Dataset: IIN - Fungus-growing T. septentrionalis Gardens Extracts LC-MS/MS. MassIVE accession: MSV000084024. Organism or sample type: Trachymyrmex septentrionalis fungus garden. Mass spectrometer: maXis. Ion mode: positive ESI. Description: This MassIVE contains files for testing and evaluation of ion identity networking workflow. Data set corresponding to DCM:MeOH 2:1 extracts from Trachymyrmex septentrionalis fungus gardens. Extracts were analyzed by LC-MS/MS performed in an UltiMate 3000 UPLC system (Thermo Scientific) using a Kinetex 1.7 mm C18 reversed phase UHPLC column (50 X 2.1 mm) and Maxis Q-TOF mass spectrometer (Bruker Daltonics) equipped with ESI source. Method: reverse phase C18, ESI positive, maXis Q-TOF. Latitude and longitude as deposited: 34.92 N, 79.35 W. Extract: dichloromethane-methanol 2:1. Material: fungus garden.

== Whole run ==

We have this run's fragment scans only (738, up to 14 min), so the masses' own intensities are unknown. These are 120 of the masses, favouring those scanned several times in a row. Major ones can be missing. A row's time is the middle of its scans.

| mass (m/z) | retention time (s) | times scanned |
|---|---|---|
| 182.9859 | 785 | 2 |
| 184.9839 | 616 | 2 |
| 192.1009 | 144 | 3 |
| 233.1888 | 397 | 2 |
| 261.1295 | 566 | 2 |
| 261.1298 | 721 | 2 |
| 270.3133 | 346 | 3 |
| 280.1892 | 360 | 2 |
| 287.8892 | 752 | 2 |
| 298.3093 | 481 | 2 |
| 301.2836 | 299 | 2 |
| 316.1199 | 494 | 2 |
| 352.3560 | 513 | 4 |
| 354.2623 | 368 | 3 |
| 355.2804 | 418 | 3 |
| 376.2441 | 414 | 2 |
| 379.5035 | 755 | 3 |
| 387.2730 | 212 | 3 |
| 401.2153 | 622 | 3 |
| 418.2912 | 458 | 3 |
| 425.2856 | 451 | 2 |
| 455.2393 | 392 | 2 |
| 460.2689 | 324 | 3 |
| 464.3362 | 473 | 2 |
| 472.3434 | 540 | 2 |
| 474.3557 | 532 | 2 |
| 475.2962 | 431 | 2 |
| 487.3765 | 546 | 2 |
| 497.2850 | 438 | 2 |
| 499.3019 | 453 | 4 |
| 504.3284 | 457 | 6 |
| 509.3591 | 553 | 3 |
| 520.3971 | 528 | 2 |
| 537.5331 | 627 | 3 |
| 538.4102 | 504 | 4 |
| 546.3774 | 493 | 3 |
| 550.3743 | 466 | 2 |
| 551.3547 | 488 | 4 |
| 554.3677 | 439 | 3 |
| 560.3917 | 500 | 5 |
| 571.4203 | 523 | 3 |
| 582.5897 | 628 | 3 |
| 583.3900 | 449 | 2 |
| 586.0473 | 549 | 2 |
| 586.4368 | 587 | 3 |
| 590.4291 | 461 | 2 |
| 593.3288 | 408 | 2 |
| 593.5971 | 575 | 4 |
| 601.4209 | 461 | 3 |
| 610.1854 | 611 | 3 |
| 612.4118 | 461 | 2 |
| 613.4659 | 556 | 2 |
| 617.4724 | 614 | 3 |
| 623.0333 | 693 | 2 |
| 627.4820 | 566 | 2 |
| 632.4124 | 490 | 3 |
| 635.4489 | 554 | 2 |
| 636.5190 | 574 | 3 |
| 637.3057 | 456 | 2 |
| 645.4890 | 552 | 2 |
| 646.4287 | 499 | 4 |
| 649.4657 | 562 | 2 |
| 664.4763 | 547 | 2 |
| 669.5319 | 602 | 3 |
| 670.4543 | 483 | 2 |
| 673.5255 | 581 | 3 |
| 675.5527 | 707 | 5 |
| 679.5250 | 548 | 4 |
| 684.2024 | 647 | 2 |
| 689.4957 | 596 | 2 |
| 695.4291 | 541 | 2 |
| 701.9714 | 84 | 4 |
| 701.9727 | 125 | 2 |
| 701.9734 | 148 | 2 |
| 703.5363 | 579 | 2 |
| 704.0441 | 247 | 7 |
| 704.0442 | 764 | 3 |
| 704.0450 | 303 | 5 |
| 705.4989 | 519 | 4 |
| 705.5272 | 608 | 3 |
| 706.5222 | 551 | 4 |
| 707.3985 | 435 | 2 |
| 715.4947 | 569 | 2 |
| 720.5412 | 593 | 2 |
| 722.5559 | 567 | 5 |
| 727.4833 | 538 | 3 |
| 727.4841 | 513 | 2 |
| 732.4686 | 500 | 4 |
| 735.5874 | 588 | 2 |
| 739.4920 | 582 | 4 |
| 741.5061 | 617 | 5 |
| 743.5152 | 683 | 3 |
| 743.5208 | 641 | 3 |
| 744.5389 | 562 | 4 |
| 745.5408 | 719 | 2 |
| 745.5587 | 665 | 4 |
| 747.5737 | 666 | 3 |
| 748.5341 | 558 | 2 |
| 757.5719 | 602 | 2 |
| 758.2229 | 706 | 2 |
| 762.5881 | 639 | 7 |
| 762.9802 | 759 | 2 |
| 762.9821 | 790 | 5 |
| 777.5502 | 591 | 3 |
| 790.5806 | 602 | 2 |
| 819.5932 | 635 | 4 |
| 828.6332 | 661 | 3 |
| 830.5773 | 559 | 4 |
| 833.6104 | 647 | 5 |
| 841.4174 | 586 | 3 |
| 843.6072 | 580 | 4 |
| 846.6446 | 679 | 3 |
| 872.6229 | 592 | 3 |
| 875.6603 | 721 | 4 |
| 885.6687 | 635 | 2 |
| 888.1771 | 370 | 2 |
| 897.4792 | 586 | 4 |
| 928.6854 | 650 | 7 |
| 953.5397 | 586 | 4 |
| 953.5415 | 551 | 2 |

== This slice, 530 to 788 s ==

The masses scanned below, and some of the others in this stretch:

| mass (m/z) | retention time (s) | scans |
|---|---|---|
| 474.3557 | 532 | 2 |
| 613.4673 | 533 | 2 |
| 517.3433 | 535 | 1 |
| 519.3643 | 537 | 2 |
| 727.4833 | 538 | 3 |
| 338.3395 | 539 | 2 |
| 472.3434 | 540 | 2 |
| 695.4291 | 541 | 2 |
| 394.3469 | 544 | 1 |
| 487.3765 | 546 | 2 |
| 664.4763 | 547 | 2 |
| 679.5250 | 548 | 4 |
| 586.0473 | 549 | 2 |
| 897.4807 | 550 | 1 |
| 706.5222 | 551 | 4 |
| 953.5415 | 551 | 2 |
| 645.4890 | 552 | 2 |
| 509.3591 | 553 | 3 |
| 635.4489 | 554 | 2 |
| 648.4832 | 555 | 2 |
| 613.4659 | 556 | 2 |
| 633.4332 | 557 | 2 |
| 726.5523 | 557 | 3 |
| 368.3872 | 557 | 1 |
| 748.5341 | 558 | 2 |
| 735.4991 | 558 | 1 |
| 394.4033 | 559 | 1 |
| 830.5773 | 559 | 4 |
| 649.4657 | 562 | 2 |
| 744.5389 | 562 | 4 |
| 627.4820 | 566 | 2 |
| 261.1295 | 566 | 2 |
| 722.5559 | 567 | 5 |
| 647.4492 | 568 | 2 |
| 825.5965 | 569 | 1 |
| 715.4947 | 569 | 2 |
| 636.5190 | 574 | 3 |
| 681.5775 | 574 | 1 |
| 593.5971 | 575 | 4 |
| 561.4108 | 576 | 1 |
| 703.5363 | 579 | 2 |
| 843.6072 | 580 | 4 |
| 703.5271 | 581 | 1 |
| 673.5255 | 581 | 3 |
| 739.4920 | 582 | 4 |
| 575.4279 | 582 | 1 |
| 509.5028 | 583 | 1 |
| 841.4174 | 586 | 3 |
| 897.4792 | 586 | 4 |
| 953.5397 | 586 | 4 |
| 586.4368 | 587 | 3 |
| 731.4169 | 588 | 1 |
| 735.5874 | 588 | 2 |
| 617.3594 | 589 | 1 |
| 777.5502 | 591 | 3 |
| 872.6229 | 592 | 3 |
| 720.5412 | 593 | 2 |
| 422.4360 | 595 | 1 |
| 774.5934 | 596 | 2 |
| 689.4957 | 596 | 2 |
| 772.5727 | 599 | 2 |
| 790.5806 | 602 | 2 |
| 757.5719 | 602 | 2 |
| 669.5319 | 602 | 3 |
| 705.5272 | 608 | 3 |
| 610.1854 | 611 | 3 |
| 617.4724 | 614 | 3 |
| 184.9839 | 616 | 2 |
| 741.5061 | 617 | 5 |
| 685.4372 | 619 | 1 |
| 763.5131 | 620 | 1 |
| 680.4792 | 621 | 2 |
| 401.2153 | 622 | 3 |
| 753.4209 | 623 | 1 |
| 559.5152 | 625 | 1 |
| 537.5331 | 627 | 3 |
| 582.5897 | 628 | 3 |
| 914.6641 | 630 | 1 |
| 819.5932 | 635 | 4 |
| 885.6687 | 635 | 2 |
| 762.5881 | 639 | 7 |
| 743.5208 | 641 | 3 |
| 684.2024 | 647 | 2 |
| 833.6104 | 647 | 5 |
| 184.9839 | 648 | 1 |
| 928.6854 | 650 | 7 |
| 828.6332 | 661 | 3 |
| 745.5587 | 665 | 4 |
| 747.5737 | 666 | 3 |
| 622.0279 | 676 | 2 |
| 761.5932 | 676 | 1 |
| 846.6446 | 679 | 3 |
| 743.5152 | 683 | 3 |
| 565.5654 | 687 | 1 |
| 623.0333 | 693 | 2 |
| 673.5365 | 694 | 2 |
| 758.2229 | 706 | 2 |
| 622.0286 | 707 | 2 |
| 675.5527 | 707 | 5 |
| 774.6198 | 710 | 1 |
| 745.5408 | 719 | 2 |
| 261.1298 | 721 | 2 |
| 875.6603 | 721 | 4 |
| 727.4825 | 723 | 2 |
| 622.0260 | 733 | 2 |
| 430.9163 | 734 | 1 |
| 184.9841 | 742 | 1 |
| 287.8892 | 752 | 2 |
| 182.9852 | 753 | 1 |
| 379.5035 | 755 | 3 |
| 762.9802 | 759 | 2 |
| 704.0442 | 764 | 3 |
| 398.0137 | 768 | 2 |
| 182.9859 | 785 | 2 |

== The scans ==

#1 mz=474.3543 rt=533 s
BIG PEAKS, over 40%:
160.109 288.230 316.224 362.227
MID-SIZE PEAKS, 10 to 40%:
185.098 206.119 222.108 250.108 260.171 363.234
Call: Best ion formula, uncertain: C29H48NO4+. This scan alone may not settle the call. Much of the strong signal is not assigned to this ion.

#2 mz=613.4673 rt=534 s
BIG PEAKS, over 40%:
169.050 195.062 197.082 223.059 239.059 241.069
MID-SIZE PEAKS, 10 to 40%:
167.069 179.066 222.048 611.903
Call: Best ion formula, uncertain: C35H65O8+. Much of the strong signal is not assigned to this ion.

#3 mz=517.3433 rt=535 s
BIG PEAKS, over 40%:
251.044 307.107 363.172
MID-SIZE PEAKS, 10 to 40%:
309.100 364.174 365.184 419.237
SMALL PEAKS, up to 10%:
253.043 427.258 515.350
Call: Ion C31H50O4P+, likely [M+H]+ of C31H49O4P; structure open. Class: Organic phosphoric acids and derivatives.
Peak assignments:
  307.107: C16H20O4P+
  363.172: C20H28O4P+
  365.184: C20H30O4P+
  419.237: C24H36O4P+ (C7H14 lost)
Chance of each structure for C31H49O4P [M+H]+:
  CC(C)OP(=O)(Oc1ccc(C(C)(C)C)cc1C(C)(C)C)Oc1ccc(C(C)(C)C)cc1C(C)(C)C (in silico) (0.14)
  CCCOP(=O)(Oc1ccc(C(C)(C)C)cc1C(C)(C)C)Oc1ccc(C(C)(C)C)cc1C(C)(C)C (in silico) (0.06)
  something else (0.80)

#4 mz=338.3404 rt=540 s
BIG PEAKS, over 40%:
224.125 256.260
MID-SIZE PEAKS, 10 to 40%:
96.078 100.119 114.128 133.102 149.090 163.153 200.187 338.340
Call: The ion is C22H44NO+. This scan alone may not settle the call. Much of the strong signal is not assigned to this ion.

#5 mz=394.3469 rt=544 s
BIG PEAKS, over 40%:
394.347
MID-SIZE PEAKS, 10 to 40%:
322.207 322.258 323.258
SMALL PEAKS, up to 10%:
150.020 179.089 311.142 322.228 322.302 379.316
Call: Best ion formula, uncertain: C28H44N+.

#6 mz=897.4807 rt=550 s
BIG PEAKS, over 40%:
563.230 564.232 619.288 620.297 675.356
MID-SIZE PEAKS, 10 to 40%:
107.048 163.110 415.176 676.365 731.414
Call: Best ion formula, uncertain: C53H69O12+.
Peak assignments:
  107.048: C7H7O+
  415.176: C23H27O7+
  563.230: C32H35O9+
  619.288: C36H43O9+
  675.356: C40H51O9+
Chance of each structure for C53H68O12 [M+H]+:
  CC(C)(C)c1cc(CCC(=O)OCC(COC(=O)CCc2ccc(O)cc2)(COC(=O)CCc2ccc(O)cc2)COC(=O)CCc2cc(C(C)(C)C)c(O)c(C(C)(C)C)c2)ccc1O (in silico) (0.14)
  something else (0.86)

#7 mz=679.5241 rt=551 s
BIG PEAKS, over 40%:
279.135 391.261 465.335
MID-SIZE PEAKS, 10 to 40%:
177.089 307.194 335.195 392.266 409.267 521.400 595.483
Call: Formula: undetermined. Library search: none.

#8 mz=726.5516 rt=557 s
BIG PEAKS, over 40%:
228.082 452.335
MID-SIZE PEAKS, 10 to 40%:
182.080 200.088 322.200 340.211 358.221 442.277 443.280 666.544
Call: Best ion formula, uncertain: C41H76NO9+. This scan alone may not settle the call.
Peak assignments:
  182.080: C9H12NO3+
  228.082: C17H10N+
  322.200: C18H28NO4+
  340.211: C18H30NO5+
  358.221: C18H32NO6+
  442.277: C23H40NO7+
  452.335: C26H46NO5+

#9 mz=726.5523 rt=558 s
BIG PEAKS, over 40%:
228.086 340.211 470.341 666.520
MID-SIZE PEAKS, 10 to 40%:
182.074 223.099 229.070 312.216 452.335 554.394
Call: Best ion formula, uncertain: C41H76NO9+. This scan alone may not settle the call.
Peak assignments:
  228.086: C10H14NO5+
  229.070: C10H13O6+
  312.216: C17H30NO4+
  340.211: C18H30NO5+
  452.335: C26H46NO5+

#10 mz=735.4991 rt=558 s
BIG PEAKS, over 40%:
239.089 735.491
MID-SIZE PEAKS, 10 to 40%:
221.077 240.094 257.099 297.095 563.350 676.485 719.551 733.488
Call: Best ion formula, uncertain: C40H73NaO8P+. This ion alone may not settle the call.

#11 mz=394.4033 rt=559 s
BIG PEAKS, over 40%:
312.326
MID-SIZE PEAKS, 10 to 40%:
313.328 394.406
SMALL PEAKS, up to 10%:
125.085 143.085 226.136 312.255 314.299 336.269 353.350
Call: Ion C26H52NO+, likely [M+H]+ of C26H51NO; structure open. Class: Fatty Acyls.
Peak assignments:
  312.326: C20H42NO+ (C6H10 lost)
  394.406: C26H52NO+ (precursor)
Chance of each structure for C26H51NO [M+H]+:
  CCCCCCCCCCCCCCCCCCCC(=O)NC1CCCCC1 (in silico) (0.17)
  something else (0.83)

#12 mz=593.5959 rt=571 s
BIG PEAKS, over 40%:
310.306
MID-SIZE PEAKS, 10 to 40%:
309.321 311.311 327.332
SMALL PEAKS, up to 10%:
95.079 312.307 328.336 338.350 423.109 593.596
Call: Best ion formula, uncertain: C38H77N2O2+. This scan alone may not settle the call. Much of the strong signal is not assigned to this ion.

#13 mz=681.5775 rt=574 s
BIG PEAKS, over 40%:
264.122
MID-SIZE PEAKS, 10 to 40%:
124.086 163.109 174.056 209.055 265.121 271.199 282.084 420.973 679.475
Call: Best ion formula, uncertain: C40H77N2O6+. This scan alone may not settle the call.
Peak assignments:
  163.109: C6H15N2O3+
  174.056: C10H8NO2+
  209.055: C9H9N2O4+
  264.122: C14H18NO4+
  265.121: C18H17O2+

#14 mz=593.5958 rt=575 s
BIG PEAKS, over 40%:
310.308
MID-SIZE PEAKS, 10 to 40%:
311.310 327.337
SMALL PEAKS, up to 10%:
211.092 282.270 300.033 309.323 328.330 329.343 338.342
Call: [M+H]+ of C38H76N2O2; probably CCCCCCCCCCCCCCCCCC(=O)NCCNC(=O)CCCCCCCCCCCCCCCCC or a near isomer. Class: Fatty Acyls.
Peak assignments:
  310.308: C20H40NO+
  327.337: C20H43N2O+

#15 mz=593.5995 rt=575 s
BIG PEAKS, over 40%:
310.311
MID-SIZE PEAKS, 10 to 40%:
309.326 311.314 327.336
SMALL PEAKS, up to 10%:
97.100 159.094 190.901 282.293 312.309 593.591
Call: Ion C38H77N2O2+, likely [M+H]+ of C38H76N2O2; structure open. This scan alone may not settle the call.
Peak assignments:
  309.326: C20H41N2+
  310.311: C20H40NO+
  327.336: C20H43N2O+
  593.591: C38H77N2O2+ (precursor)
Chance of each structure for C38H76N2O2 [M+H]+:
  CCCCCCCCCCCCCCCCCC(=O)NCCNC(=O)CCCCCCCCCCCCCCCCC (0.31)
  CC(C)CCCCCCCCCCCCCCC(=O)NCCNC(=O)CCCCCCCCCCCCCCC(C)C (0.05)
  something else (0.64)

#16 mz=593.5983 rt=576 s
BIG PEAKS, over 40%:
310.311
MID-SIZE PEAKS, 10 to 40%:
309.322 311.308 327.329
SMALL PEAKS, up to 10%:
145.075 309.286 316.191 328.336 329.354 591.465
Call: Ion C38H77N2O2+, likely [M+H]+ of C38H76N2O2; structure open. This scan alone may not settle the call.
Peak assignments:
  310.311: C20H40NO+
Chance of each structure for C38H76N2O2 [M+H]+:
  CCCCCCCCCCCCCCCCCC(=O)NCCNC(=O)CCCCCCCCCCCCCCCCC (0.28)
  CC(C)CCCCCCCCCCCCCCC(=O)NCCNC(=O)CCCCCCCCCCCCCCC(C)C (0.03)
  something else (0.69)

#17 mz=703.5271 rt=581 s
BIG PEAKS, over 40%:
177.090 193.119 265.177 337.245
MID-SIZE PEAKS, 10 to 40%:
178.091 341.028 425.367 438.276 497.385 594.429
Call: Tentatively 1-palmitoyl-2-oleoyl-glycero-3-phosphoethanol, CCCCCCCCC=CCCCCCCCC(=O)OC(COC(=O)CCCCCCCCCCCCCCC)COP(=O)(O)OCC or a related isomer (C39H75O8P, [M+H]+).
Peak assignments:
  177.090: C11H13O2+
  265.177: C16H25O3+

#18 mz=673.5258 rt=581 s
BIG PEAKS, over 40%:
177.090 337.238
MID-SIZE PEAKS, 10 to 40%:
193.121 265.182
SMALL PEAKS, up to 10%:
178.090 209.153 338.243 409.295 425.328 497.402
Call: Tentative formulas, best first: C37H74N2O6P+, score 0.15. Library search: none.

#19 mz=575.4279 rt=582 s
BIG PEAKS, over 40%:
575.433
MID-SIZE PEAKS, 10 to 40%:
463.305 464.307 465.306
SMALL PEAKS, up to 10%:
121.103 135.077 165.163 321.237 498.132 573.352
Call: Best ion formula, uncertain: C33H60NaO6+.

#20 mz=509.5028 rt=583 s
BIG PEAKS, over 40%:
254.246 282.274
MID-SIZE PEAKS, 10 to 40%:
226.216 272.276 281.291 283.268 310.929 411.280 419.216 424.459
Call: The ion is C32H65N2O2+. This scan alone may not settle the call. Much of the strong signal is not assigned to this ion.

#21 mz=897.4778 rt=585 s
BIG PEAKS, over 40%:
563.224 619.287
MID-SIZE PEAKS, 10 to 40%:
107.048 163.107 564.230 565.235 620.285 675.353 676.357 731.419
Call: Best ion formula, uncertain: C53H69O12+.
Peak assignments:
  107.048: C7H7O+
  563.224: C32H35O9+
  619.287: C36H43O9+
  675.353: C40H51O9+
  731.419: C44H59O9+
Chance of each structure for C53H68O12 [M+H]+:
  CC(C)(C)c1cc(CCC(=O)OCC(COC(=O)CCc2ccc(O)cc2)(COC(=O)CCc2ccc(O)cc2)COC(=O)CCc2cc(C(C)(C)C)c(O)c(C(C)(C)C)c2)ccc1O (in silico) (0.14)
  something else (0.86)

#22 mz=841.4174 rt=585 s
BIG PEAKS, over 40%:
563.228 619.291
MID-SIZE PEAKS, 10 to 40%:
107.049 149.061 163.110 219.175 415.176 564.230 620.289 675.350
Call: Tentatively CC(C)(C)c1cc(CCC(=O)OCC(COC(=O)CCc2ccc(O)cc2)(COC(=O)CCc2ccc(O)cc2)COC(=O)CCc2ccc(O)cc2)cc(C(C)(C)C)c1O (C49H60O12, [M+H]+). Class: Carboxylic acids and derivatives.
Peak assignments:
  107.049: C7H7O+
  219.175: C15H23O+
  415.176: C23H27O7+
  563.228: C32H35O9+
  619.291: C36H43O9+
Chance of each structure for C49H60O12 [M+H]+:
  CC(C)(C)c1cc(CCC(=O)OCC(COC(=O)CCc2ccc(O)cc2)(COC(=O)CCc2ccc(O)cc2)COC(=O)CCc2ccc(O)cc2)cc(C(C)(C)C)c1O (0.63)
  something else (0.37)

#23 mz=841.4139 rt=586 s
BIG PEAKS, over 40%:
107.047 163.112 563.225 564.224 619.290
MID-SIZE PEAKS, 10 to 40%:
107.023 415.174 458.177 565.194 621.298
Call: Best ion formula, uncertain: C49H61O12+. Class: Carboxylic acids and derivatives. This scan alone may not settle the call.
Peak assignments:
  163.112: C11H15O+
  415.174: C23H27O7+
  563.225: C32H35O9+
  619.290: C36H43O9+

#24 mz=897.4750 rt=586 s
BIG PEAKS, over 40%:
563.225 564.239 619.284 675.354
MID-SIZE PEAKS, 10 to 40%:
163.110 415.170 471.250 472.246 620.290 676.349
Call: Best ion formula, uncertain: C53H69O12+.
Peak assignments:
  415.170: C30H23O2+
  471.250: C31H35O4+
  563.225: C32H35O9+
  675.354: C40H51O9+
Chance of each structure for C53H68O12 [M+H]+:
  CC(C)(C)c1cc(CCC(=O)OCC(COC(=O)CCc2ccc(O)cc2)(COC(=O)CCc2ccc(O)cc2)COC(=O)CCc2cc(C(C)(C)C)c(O)c(C(C)(C)C)c2)ccc1O (in silico) (0.14)
  something else (0.86)

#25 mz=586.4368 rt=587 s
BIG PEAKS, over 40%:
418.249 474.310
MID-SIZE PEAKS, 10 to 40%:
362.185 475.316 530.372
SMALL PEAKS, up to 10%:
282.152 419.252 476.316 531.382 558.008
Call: Ion C36H61NO3P+, likely [M+H]+ of C36H60NO3P; structure open. Class: Benzene and substituted derivatives.
Peak assignments:
  362.185: C20H29NO3P+
  418.249: C24H37NO3P+
  474.310: C28H45NO3P+
  530.372: C32H53NO3P+ (C4H8 lost)
Chance of each structure for C36H60NO3P [M+H]+:
  CCCCN(CCCC)P(=O)(Oc1ccc(C(C)(C)C)cc1C(C)(C)C)Oc1ccc(C(C)(C)C)cc1C(C)(C)C (in silico) (0.11)
  CC(C)(C)c1cc(C(C)(C)C)c(OP(N)(=O)Oc2c(C(C)(C)C)cc(C(C)(C)C)cc2C(C)(C)C)c(C(C)(C)C)c1 (in silico) (0.03)
  something else (0.86)

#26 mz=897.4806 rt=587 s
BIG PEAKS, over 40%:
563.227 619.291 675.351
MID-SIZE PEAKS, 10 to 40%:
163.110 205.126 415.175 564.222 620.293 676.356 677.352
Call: Best ion formula, uncertain: C53H69O12+.
Peak assignments:
  415.175: C23H27O7+
  563.227: C32H35O9+
  619.291: C36H43O9+
  675.351: C40H51O9+
Chance of each structure for C53H68O12 [M+H]+:
  CC(C)(C)c1cc(CCC(=O)OCC(COC(=O)CCc2ccc(O)cc2)(COC(=O)CCc2ccc(O)cc2)COC(=O)CCc2cc(C(C)(C)C)c(O)c(C(C)(C)C)c2)ccc1O (in silico) (0.14)
  something else (0.86)

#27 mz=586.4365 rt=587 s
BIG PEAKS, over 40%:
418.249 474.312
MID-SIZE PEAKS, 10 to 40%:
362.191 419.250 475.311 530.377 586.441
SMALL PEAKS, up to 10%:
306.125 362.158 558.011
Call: Ion C36H61NO3P+, likely [M+H]+ of C36H60NO3P; structure open. Class: Benzene and substituted derivatives.
Peak assignments:
  306.125: C16H21NO3P+
  418.249: C24H37NO3P+
  474.312: C28H45NO3P+
  530.377: C32H53NO3P+ (C4H8 lost)
  586.441: C36H61NO3P+ (precursor)
Chance of each structure for C36H60NO3P [M+H]+:
  CCCCN(CCCC)P(=O)(Oc1ccc(C(C)(C)C)cc1C(C)(C)C)Oc1ccc(C(C)(C)C)cc1C(C)(C)C (in silico) (0.11)
  CC(C)(C)c1cc(C(C)(C)C)c(OP(N)(=O)Oc2c(C(C)(C)C)cc(C(C)(C)C)cc2C(C)(C)C)c(C(C)(C)C)c1 (in silico) (0.03)
  something else (0.86)

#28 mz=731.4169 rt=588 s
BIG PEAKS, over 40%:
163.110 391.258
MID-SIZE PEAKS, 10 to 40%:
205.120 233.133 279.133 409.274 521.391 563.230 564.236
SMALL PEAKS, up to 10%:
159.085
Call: Formula: undetermined. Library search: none.

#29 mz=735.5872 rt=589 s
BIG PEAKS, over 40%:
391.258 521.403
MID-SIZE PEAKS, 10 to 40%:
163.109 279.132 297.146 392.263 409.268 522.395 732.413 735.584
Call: Best ion formula, uncertain: C43H79N2O7+.
Peak assignments:
  279.132: C14H19N2O4+
  391.258: C22H35N2O4+
  409.268: C22H37N2O5+
  735.584: C43H79N2O7+ (precursor)
Chance of each structure for C43H78N2O7 [M+H]+:
  CCCCC=CCC=CC(CCCCCCC(=O)NCC(=O)NC(CO)C(=O)O)OC(=O)CCCCCCCCCCCCCCCCCCCC (0.10)
  something else (0.90)

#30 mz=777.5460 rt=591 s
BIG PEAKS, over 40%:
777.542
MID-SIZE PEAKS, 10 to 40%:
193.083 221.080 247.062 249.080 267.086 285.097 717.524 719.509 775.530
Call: Mass differences fit C2H4O2 to 717.524. Formula: undetermined. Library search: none.

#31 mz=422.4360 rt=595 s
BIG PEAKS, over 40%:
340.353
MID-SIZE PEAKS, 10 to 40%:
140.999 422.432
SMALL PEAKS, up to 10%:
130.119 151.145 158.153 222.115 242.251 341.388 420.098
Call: The ion is C28H56NO+. This scan alone may not settle the call. Much of the strong signal is not assigned to this ion.

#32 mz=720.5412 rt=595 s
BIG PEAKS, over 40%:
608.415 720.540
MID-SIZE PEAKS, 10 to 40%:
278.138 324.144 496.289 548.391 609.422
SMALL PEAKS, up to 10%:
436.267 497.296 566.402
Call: Tentative formulas, best first: C42H74NO8+, score 0.62. If right, neutral C42H73NO8, [M+H]+. Assuming C42H74NO8+: fragments: 608.415 C34H58NO8+, 566.402 C32H56NO7+, 548.391 C32H54NO6+, 496.289 C26H42NO8+, 436.267 C24H38NO6+, 324.144 C16H22NO6+, 278.138 C15H20NO4+. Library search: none.

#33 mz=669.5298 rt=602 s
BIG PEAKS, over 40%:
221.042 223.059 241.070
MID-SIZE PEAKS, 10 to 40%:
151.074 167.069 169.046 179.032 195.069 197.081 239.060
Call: Best ion formula, uncertain: C39H73O8+. This scan alone may not settle the call.
Peak assignments:
  167.069: C9H11O3+
  197.081: C10H13O4+
  221.042: C11H9O5+
  223.059: C11H11O5+
  241.070: C11H13O6+

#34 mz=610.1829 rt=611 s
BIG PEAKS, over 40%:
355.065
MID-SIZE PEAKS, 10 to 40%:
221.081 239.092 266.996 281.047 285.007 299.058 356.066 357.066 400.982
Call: Reads as siloxane background ion.

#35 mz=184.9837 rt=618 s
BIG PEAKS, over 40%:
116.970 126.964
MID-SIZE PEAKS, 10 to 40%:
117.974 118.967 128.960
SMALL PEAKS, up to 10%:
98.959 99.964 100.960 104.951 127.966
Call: Reads as inorganic or metal-containing ion.

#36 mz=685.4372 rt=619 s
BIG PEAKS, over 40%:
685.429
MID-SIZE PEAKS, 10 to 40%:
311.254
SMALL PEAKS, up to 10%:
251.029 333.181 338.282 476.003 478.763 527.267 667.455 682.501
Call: The ion is C42H63NaO4P+. This ion alone may not settle the call.

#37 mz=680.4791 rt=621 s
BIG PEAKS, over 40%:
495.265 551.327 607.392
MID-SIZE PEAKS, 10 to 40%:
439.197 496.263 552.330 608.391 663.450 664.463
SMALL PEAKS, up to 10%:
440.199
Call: Best ion formula, uncertain: C42H67NO4P+. Class: Organic phosphoric acids and derivatives.
Peak assignments:
  495.265: C30H40O4P+
  496.263: C29H39NO4P+
  551.327: C34H48O4P+
  607.392: C38H56O4P+ (C4H11N lost)
  608.391: C37H55NO4P+ (C5H12 lost)
  663.450: C42H64O4P+ (NH3 lost)

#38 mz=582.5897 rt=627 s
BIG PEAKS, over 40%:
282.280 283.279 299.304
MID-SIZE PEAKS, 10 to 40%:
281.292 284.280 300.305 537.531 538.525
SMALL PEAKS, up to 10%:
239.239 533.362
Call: Ion C36H76N3O2+, likely [M+NH4]+ of C36H72N2O2; structure open. This scan alone may not settle the call.
Peak assignments:
  239.239: C16H31O+
  282.280: C18H36NO+
  299.304: C18H39N2O+
  537.531: C34H69N2O2+ (C2H7N lost)
Chance of each structure for C36H72N2O2 [M+NH4]+:
  N-[2-(hexadecanoylamino)ethyl]octadecanamide, CCCCCCCCCCCCCCCCCC(=O)NCCNC(=O)CCCCCCCCCCCCCCC (0.25)
  something else (0.75)

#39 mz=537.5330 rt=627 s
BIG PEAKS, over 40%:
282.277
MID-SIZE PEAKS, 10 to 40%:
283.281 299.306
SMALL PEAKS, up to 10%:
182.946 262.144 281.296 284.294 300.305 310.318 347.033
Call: Tentatively N-[2-(hexadecanoylamino)ethyl]hexadecanamide, CCCCCCCCCCCCCCCC(=O)NCCNC(=O)CCCCCCCCCCCCCCC or a related isomer (C34H68N2O2, [M+H]+). Class: Fatty Acyls.
Peak assignments:
  281.296: C18H37N2+
  282.277: C18H36NO+
  299.306: C18H39N2O+

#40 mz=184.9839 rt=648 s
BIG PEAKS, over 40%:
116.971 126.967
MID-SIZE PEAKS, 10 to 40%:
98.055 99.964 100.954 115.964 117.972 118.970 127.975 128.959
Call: Reads as inorganic or metal-containing ion.

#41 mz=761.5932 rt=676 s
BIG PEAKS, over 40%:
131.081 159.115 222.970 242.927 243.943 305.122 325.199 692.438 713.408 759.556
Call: By mass alone: 131.081 C5H11N2O2+. Formula: undetermined. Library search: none.

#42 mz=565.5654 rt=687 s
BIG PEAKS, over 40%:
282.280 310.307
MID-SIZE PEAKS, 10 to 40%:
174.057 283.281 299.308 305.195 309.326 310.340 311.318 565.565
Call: Best ion formula, uncertain: C36H73N2O2+. Much of the strong signal is not assigned to this ion.

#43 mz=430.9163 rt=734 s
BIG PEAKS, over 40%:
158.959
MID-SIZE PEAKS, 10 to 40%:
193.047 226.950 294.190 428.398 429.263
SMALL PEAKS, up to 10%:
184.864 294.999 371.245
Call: Reads as salt cluster ion. This scan alone may not settle the call.

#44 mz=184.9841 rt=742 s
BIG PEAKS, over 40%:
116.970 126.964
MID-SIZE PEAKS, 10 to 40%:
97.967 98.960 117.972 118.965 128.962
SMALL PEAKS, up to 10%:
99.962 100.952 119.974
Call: Reads as inorganic or metal-containing ion. This scan alone may not settle the call.

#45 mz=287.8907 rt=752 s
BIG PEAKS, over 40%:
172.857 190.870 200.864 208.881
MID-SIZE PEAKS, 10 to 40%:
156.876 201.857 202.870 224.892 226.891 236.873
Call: Best ion formula, uncertain: C4H5Cl2KNO5S+. This scan alone may not settle the call. Much of the strong signal is not assigned to this ion.

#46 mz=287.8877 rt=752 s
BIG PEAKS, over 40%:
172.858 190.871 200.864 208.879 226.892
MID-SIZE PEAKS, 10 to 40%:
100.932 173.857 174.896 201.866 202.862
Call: Best ion formula, uncertain: C4H5Cl2KNO5S+. This scan alone may not settle the call.

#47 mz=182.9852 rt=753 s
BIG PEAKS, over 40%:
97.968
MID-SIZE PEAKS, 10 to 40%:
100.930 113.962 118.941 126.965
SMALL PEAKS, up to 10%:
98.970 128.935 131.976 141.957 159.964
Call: Reads as inorganic or metal-containing ion.

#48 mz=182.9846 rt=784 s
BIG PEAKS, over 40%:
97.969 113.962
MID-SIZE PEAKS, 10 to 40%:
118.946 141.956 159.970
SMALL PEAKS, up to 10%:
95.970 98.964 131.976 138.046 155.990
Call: Reads as inorganic or metal-containing ion.

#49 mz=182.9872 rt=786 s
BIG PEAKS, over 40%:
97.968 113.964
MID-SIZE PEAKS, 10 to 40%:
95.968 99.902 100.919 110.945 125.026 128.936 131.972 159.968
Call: Reads as inorganic or metal-containing ion. This scan alone may not settle the call.

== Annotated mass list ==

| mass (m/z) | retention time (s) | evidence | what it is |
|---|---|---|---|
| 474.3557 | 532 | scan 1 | tentatively C29H48NO4+ (the spectrum may be mixed) |
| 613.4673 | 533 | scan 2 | tentatively C35H65O8+ (the spectrum may be mixed) |
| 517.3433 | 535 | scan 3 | probably C31H49O4P [M+H]+ |
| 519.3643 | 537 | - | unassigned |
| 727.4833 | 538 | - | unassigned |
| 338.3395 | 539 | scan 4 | probably C22H44NO+ (the spectrum may be mixed) |
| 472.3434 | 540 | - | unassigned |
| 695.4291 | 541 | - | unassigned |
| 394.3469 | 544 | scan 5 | tentatively C28H44N+ |
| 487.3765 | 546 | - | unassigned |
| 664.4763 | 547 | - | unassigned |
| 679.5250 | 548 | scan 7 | unassigned |
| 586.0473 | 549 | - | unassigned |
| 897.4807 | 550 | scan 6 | tentatively C53H69O12+ |
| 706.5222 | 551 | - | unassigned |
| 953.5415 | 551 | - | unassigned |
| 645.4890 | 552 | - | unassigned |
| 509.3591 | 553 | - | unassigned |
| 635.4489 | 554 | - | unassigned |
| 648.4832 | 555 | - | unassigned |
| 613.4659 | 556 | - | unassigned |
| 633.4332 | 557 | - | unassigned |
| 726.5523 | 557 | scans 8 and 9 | tentatively C41H76NO9+ |
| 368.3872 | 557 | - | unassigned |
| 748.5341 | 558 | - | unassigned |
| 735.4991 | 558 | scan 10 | tentatively C40H73NaO8P+ |
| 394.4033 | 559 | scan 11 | probably C26H51NO [M+H]+ |
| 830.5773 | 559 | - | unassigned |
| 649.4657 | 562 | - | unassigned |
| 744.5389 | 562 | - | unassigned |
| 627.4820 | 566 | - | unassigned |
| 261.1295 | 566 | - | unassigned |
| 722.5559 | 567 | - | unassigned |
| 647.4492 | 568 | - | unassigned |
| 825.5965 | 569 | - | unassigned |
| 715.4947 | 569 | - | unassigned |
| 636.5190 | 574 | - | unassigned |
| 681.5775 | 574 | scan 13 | tentatively C40H77N2O6+ |
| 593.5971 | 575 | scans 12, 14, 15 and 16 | likely CCCCCCCCCCCCCCCCCC(=O)NCCNC(=O)CCCCCCCCCCCCCCCCC or an isomer, C38H76N2O2 [M+H]+, usually a lab contaminant |
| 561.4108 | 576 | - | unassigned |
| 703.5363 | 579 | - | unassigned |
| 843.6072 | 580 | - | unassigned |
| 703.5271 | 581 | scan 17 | tentatively 1-palmitoyl-2-oleoyl-glycero-3-phosphoethanol or an isomer, C39H75O8P [M+H]+ |
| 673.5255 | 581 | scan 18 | unassigned |
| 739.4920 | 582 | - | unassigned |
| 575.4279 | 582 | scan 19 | tentatively C33H60NaO6+ |
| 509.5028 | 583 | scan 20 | probably C32H65N2O2+ (the spectrum may be mixed) |
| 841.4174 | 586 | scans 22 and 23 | tentatively CC(C)(C)c1cc(CCC(=O)OCC(COC(=O)CCc2ccc(O)cc2)(COC(=O)CCc2ccc(O)cc2)COC(=O)CCc2ccc(O)cc2)cc(C(C)(C)C)c1O, C49H60O12 [M+H]+, usually a lab contaminant |
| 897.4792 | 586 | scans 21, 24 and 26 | tentatively C53H69O12+ |
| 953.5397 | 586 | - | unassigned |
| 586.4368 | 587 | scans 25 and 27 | probably C36H60NO3P [M+H]+ |
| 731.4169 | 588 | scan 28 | unassigned |
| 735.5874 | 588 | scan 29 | tentatively C43H79N2O7+ |
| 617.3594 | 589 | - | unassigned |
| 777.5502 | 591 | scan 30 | unassigned |
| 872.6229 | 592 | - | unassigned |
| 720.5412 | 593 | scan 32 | unassigned |
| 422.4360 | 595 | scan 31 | probably C28H56NO+ (the spectrum may be mixed) |
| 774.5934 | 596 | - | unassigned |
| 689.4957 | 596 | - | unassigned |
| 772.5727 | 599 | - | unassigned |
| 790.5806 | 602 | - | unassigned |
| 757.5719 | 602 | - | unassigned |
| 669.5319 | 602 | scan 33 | tentatively C39H73O8+ |
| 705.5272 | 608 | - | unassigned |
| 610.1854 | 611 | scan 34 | probably a siloxane background ion |
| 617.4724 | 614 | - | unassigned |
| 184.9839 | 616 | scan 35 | probably an inorganic or metal-containing ion |
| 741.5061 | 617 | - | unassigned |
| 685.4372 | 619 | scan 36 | probably C42H63NaO4P+ |
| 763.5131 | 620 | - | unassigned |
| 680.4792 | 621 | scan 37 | tentatively C42H67NO4P+ |
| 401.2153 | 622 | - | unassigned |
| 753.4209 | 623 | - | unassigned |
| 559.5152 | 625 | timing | probably [M+Na]+ of the molecule that gives 537.5331 (tentatively N-[2-(hexadecanoylamino)ethyl]hexadecanamide or an isomer), usually a lab contaminant |
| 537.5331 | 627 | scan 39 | tentatively N-[2-(hexadecanoylamino)ethyl]hexadecanamide or an isomer, C34H68N2O2 [M+H]+, usually a lab contaminant |
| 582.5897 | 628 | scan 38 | probably C36H72N2O2 [M+NH4]+ |
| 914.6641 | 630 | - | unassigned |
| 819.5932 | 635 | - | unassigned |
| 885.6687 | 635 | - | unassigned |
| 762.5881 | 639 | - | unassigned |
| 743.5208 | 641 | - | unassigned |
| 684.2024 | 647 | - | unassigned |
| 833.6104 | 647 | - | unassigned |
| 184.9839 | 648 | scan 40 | probably an inorganic or metal-containing ion |
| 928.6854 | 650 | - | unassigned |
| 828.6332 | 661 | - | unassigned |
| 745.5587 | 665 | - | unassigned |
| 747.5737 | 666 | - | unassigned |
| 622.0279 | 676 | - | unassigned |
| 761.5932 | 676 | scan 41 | unassigned |
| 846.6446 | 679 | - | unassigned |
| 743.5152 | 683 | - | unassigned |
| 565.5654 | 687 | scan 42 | tentatively C36H73N2O2+ (the spectrum may be mixed) |
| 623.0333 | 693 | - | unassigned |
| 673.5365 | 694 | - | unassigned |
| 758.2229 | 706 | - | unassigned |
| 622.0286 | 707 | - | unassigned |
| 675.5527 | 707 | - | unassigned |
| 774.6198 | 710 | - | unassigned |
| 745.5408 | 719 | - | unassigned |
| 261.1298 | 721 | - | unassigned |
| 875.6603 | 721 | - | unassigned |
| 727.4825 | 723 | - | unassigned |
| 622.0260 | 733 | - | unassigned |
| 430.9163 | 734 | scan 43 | probably a salt cluster ion |
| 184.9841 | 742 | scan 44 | probably an inorganic or metal-containing ion |
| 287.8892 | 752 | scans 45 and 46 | tentatively C4H5Cl2KNO5S+ (the spectrum may be mixed) |
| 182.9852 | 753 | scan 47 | probably an inorganic or metal-containing ion |
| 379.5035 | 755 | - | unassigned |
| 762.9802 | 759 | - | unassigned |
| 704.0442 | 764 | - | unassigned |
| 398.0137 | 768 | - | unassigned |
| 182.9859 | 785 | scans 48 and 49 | probably an inorganic or metal-containing ion |

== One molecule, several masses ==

- At 627 s, 2 masses probably come from one molecule, tentatively N-[2-(hexadecanoylamino)ethyl]hexadecanamide or an isomer (C34H68N2O2), usually a lab contaminant: 537.5331 [M+H]+ and 559.5152 [M+Na]+.